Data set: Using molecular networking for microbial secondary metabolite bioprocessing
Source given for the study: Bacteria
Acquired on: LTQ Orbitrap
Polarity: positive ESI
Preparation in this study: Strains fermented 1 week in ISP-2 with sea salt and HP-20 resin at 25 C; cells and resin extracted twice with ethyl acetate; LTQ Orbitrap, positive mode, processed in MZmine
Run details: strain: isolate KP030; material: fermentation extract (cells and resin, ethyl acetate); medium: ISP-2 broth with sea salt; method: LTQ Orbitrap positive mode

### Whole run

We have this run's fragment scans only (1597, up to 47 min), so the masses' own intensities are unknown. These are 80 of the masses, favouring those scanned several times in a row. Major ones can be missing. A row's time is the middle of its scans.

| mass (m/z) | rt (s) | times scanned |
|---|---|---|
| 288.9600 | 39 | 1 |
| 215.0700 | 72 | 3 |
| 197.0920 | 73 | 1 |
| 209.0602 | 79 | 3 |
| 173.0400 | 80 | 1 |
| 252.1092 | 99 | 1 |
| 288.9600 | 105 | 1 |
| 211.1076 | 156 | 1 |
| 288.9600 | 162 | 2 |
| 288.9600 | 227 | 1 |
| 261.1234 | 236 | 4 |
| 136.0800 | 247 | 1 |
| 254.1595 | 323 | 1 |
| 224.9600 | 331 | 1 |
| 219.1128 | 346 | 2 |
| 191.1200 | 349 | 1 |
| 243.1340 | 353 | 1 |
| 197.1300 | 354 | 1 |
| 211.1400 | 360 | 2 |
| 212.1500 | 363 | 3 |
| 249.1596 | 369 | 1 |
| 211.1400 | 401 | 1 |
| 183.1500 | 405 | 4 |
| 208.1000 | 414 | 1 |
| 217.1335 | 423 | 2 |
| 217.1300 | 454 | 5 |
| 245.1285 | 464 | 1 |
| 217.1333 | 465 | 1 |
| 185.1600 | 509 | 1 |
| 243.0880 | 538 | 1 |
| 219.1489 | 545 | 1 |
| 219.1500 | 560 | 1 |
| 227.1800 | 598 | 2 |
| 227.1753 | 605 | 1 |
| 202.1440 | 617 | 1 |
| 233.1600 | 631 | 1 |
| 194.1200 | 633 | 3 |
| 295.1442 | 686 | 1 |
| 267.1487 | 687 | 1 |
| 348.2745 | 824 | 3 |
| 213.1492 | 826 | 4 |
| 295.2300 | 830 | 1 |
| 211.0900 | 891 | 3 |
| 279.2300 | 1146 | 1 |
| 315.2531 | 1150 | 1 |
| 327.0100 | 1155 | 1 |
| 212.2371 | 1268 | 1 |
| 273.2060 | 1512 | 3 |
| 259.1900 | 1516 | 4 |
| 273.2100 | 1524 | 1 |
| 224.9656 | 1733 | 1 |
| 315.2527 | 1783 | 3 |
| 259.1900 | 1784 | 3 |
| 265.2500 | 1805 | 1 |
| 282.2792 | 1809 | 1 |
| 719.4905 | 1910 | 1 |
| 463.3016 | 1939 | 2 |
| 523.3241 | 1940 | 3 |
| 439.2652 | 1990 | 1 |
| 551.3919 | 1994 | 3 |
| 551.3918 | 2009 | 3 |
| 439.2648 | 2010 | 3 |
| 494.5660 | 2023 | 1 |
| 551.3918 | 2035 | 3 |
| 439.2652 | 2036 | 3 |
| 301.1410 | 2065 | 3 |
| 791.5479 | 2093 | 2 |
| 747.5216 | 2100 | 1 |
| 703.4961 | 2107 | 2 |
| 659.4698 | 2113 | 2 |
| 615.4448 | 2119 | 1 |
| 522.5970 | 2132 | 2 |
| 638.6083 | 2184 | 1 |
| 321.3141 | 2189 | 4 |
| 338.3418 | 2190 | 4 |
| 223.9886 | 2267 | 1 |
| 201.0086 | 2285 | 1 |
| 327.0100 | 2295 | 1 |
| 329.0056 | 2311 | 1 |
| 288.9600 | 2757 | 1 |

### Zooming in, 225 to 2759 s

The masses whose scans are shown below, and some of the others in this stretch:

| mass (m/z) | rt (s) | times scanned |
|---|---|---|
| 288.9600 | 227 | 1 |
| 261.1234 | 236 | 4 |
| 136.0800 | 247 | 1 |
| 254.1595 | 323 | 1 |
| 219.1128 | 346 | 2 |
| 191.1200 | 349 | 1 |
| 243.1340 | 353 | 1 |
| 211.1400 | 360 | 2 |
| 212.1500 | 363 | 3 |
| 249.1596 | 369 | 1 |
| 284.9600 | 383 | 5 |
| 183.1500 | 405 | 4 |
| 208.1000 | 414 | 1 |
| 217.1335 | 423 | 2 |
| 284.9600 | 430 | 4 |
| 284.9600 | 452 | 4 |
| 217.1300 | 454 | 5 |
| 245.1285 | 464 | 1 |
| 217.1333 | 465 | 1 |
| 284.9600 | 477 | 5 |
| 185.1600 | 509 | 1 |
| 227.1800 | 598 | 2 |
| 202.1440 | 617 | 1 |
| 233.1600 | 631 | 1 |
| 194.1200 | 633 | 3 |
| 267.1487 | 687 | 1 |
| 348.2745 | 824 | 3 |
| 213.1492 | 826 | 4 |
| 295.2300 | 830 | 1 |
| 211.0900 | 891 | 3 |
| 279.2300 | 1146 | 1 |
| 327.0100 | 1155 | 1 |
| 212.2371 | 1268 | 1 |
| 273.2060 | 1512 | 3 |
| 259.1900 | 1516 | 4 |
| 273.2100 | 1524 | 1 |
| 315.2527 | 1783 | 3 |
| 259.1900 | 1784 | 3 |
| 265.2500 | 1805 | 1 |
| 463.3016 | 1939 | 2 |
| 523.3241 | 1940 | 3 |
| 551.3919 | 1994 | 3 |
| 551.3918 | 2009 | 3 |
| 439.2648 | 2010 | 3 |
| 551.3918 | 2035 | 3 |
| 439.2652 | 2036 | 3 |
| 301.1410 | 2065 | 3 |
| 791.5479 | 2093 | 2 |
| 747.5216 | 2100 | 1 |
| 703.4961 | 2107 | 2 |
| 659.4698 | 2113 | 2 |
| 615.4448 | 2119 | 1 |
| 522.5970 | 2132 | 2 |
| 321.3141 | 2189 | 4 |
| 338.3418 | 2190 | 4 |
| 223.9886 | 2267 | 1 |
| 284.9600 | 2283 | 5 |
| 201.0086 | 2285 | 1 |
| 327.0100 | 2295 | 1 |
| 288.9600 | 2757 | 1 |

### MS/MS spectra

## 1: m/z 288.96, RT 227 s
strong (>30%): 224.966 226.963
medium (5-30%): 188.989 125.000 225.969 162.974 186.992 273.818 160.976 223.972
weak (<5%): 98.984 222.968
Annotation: Likely inorganic or metal-containing ion.

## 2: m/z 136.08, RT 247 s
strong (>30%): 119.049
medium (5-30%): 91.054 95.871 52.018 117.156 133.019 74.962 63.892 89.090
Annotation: Not annotated.

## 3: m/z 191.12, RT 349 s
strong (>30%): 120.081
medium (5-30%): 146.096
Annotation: Not annotated.

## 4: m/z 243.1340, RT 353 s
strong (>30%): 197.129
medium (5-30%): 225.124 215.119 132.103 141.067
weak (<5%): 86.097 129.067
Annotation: No annotation.

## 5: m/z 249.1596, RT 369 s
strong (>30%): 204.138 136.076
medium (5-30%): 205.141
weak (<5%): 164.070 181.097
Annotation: Low-mass fragments fit 136.076 C8H10NO+. Often a marker: 136.076 (tyrosine immonium); isomers are possible.

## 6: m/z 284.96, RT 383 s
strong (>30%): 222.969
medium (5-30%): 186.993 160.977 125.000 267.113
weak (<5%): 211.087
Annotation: [M+H]+ of Tris(2-chloroethyl) phosphate (C6H12Cl3O4P); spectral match. O=P(OCCCl)(OCCCl)OCCCl

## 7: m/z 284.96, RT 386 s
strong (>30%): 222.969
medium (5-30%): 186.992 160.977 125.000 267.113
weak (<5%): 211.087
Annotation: Level 2: Tris(2-chloroethyl) phosphate | C6H12Cl3O4P | [M+H]+ | O=P(OCCCl)(OCCCl)OCCCl

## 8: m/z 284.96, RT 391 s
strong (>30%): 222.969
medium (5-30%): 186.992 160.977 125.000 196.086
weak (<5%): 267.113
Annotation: Neutral formula C6H12Cl3O4P ([M+H]+); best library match Tris(2-chloroethyl) phosphate, SMILES O=P(OCCCl)(OCCCl)OCCCl.

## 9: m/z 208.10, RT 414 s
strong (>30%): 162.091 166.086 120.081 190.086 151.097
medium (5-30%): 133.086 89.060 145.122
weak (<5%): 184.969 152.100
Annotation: Low-mass fragments fit 145.122 C8H17O2+, 133.086 C6H13O3+, 89.060 C4H9O2+. Often a marker: 133.086 (polyethylene glycol unit), 89.060 (polyethylene glycol unit); isomers are possible.

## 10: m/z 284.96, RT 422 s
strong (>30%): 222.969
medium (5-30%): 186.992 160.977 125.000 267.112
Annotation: Level 2: Tris(2-chloroethyl) phosphate | C6H12Cl3O4P | [M+H]+ | O=P(OCCCl)(OCCCl)OCCCl

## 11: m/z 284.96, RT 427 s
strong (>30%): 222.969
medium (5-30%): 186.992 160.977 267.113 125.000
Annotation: Level 2: Tris(2-chloroethyl) phosphate | C6H12Cl3O4P | [M+H]+ | C(CCl)OP(=O)(OCCCl)OCCCl

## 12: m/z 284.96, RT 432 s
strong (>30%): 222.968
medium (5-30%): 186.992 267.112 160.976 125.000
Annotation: Putatively Tris(2-chloroethyl) phosphate (C6H12Cl3O4P, [M+H]+): O=P(OCCCl)(OCCCl)OCCCl

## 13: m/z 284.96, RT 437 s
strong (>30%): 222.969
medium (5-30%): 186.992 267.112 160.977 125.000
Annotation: C6H12Cl3O4P, seen as [M+H]+. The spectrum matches Tris(2-chloroethyl) phosphate, ClCCOP(=O)(OCCCl)OCCCl (MSI level 2).

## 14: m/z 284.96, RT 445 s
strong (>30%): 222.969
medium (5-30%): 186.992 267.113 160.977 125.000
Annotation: Neutral formula C6H12Cl3O4P ([M+H]+); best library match Tris(2-chloroethyl) phosphate, SMILES O=P(OCCCl)(OCCCl)OCCCl.

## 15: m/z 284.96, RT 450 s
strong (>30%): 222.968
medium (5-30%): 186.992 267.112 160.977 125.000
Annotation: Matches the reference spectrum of Tris(2-chloroethyl) phosphate. Formula C6H12Cl3O4P, ion [M+H]+, structure O=P(OCCCl)(OCCCl)OCCCl.

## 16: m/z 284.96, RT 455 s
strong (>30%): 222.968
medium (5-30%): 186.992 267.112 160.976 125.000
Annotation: [M+H]+, C6H12Cl3O4P, O=P(OCCCl)(OCCCl)OCCCl, Tris(2-chloroethyl) phosphate [level 2]

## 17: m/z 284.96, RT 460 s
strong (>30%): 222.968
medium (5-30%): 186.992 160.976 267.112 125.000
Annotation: [M+H]+ of Tris(2-chloroethyl) phosphate (C6H12Cl3O4P); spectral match. C(CCl)OP(=O)(OCCCl)OCCCl

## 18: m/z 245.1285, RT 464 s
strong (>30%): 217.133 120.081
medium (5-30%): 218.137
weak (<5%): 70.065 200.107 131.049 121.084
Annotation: Low-mass fragments fit 120.081 C8H10N+. Often a marker: 120.081 (phenylalanine immonium); isomers are possible.

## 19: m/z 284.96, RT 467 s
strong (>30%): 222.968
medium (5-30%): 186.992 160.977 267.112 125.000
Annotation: [M+H]+ of Tris(2-chloroethyl) phosphate (C6H12Cl3O4P); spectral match. C(CCl)OP(=O)(OCCCl)OCCCl

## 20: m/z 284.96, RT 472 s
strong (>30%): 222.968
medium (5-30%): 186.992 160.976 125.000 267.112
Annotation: Tris(2-chloroethyl) phosphate, C6H12Cl3O4P, [M+H]+, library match (level 2). SMILES O=P(OCCCl)(OCCCl)OCCCl

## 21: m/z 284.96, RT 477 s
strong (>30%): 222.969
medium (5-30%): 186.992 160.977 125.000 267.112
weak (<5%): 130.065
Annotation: [M+H]+ of Tris(2-chloroethyl) phosphate (C6H12Cl3O4P); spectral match. O=P(OCCCl)(OCCCl)OCCCl

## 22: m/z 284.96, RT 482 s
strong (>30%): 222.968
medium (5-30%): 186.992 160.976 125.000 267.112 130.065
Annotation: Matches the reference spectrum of Tris(2-chloroethyl) phosphate. Formula C6H12Cl3O4P, ion [M+H]+, structure O(CCCl)P(=O)(OCCCl)OCCCl.

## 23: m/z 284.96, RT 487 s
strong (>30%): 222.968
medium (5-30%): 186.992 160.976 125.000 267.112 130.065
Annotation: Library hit: Tris(2-chloroethyl) phosphate; C6H12Cl3O4P; [M+H]+; O(CCCl)P(=O)(OCCCl)OCCCl.

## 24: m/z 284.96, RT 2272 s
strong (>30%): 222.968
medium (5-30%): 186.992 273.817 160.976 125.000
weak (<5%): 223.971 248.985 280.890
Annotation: Tris(2-chloroethyl) phosphate, C6H12Cl3O4P, [M+H]+, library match (level 2). SMILES O=P(OCCCl)(OCCCl)OCCCl.
Assigned peaks:
248.985 = C6H12Cl2O4P+

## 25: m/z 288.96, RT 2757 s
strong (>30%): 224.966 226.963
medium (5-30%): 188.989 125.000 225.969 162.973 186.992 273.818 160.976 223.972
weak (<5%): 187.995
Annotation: Likely inorganic or metal-containing ion.

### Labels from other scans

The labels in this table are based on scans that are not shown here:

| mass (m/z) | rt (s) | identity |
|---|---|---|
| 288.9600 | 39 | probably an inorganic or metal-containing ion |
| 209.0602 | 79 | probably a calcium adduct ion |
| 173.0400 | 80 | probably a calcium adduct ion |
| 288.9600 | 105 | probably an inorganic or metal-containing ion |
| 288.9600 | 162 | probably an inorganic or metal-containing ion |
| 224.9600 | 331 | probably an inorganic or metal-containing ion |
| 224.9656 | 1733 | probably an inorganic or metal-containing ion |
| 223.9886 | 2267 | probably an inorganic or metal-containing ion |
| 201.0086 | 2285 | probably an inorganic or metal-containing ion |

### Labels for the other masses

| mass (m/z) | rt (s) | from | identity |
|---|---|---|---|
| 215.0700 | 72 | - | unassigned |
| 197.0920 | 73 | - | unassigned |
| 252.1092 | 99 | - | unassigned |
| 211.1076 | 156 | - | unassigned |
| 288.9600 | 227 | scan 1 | probably an inorganic or metal-containing ion |
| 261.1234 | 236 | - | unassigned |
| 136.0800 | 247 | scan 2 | unassigned |
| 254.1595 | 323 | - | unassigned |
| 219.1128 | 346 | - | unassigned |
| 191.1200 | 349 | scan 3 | unassigned |
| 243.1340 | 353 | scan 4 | unassigned |
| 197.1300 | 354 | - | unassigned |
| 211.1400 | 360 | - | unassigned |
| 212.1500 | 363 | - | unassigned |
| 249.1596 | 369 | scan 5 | unassigned |
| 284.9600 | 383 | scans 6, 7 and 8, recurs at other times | putatively Tris(2-chloroethyl) phosphate, C6H12Cl3O4P [M+H]+, usually a lab contaminant (perhaps background, or a peak's tail) |
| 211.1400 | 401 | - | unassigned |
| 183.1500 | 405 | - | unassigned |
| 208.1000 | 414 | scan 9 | unassigned |
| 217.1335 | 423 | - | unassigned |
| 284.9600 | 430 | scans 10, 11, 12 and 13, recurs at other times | putatively Tris(2-chloroethyl) phosphate, C6H12Cl3O4P [M+H]+, usually a lab contaminant (perhaps background, or a peak's tail) |
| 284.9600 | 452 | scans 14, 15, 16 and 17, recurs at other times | putatively Tris(2-chloroethyl) phosphate, C6H12Cl3O4P [M+H]+, usually a lab contaminant (perhaps background, or a peak's tail) |
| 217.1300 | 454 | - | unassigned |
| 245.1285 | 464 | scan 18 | unassigned |
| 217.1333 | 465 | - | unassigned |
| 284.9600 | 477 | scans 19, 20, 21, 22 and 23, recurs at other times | putatively Tris(2-chloroethyl) phosphate, C6H12Cl3O4P [M+H]+, usually a lab contaminant (perhaps background, or a peak's tail) |
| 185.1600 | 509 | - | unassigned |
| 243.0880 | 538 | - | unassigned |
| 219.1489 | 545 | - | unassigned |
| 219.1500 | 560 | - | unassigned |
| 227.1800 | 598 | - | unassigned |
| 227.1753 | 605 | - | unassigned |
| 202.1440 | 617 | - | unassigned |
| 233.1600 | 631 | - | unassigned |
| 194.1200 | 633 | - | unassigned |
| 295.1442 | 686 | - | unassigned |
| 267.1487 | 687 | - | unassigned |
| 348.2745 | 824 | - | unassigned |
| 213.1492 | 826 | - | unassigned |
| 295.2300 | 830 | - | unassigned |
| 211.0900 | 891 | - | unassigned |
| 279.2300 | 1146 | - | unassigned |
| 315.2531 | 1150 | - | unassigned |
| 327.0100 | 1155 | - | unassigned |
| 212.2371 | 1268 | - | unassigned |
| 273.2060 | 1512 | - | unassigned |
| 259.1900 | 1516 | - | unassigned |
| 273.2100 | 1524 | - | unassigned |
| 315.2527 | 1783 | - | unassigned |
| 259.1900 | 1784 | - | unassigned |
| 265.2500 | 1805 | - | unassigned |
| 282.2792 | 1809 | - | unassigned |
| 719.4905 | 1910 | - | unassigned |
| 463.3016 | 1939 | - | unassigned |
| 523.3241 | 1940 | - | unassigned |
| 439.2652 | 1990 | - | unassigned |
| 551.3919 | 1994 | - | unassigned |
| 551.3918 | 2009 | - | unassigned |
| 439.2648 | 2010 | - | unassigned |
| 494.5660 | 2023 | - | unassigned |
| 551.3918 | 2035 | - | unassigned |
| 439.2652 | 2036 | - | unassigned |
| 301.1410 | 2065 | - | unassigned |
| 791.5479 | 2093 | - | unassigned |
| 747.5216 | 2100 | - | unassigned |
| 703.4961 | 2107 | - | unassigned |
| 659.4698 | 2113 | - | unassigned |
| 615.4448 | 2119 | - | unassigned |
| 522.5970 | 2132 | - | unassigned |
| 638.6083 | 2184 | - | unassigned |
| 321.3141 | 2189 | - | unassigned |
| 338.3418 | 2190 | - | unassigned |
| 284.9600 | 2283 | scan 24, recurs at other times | putatively Tris(2-chloroethyl) phosphate, C6H12Cl3O4P [M+H]+, usually a lab contaminant (perhaps background, or a peak's tail) |
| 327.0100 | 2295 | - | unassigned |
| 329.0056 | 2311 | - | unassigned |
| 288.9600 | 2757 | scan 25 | probably an inorganic or metal-containing ion |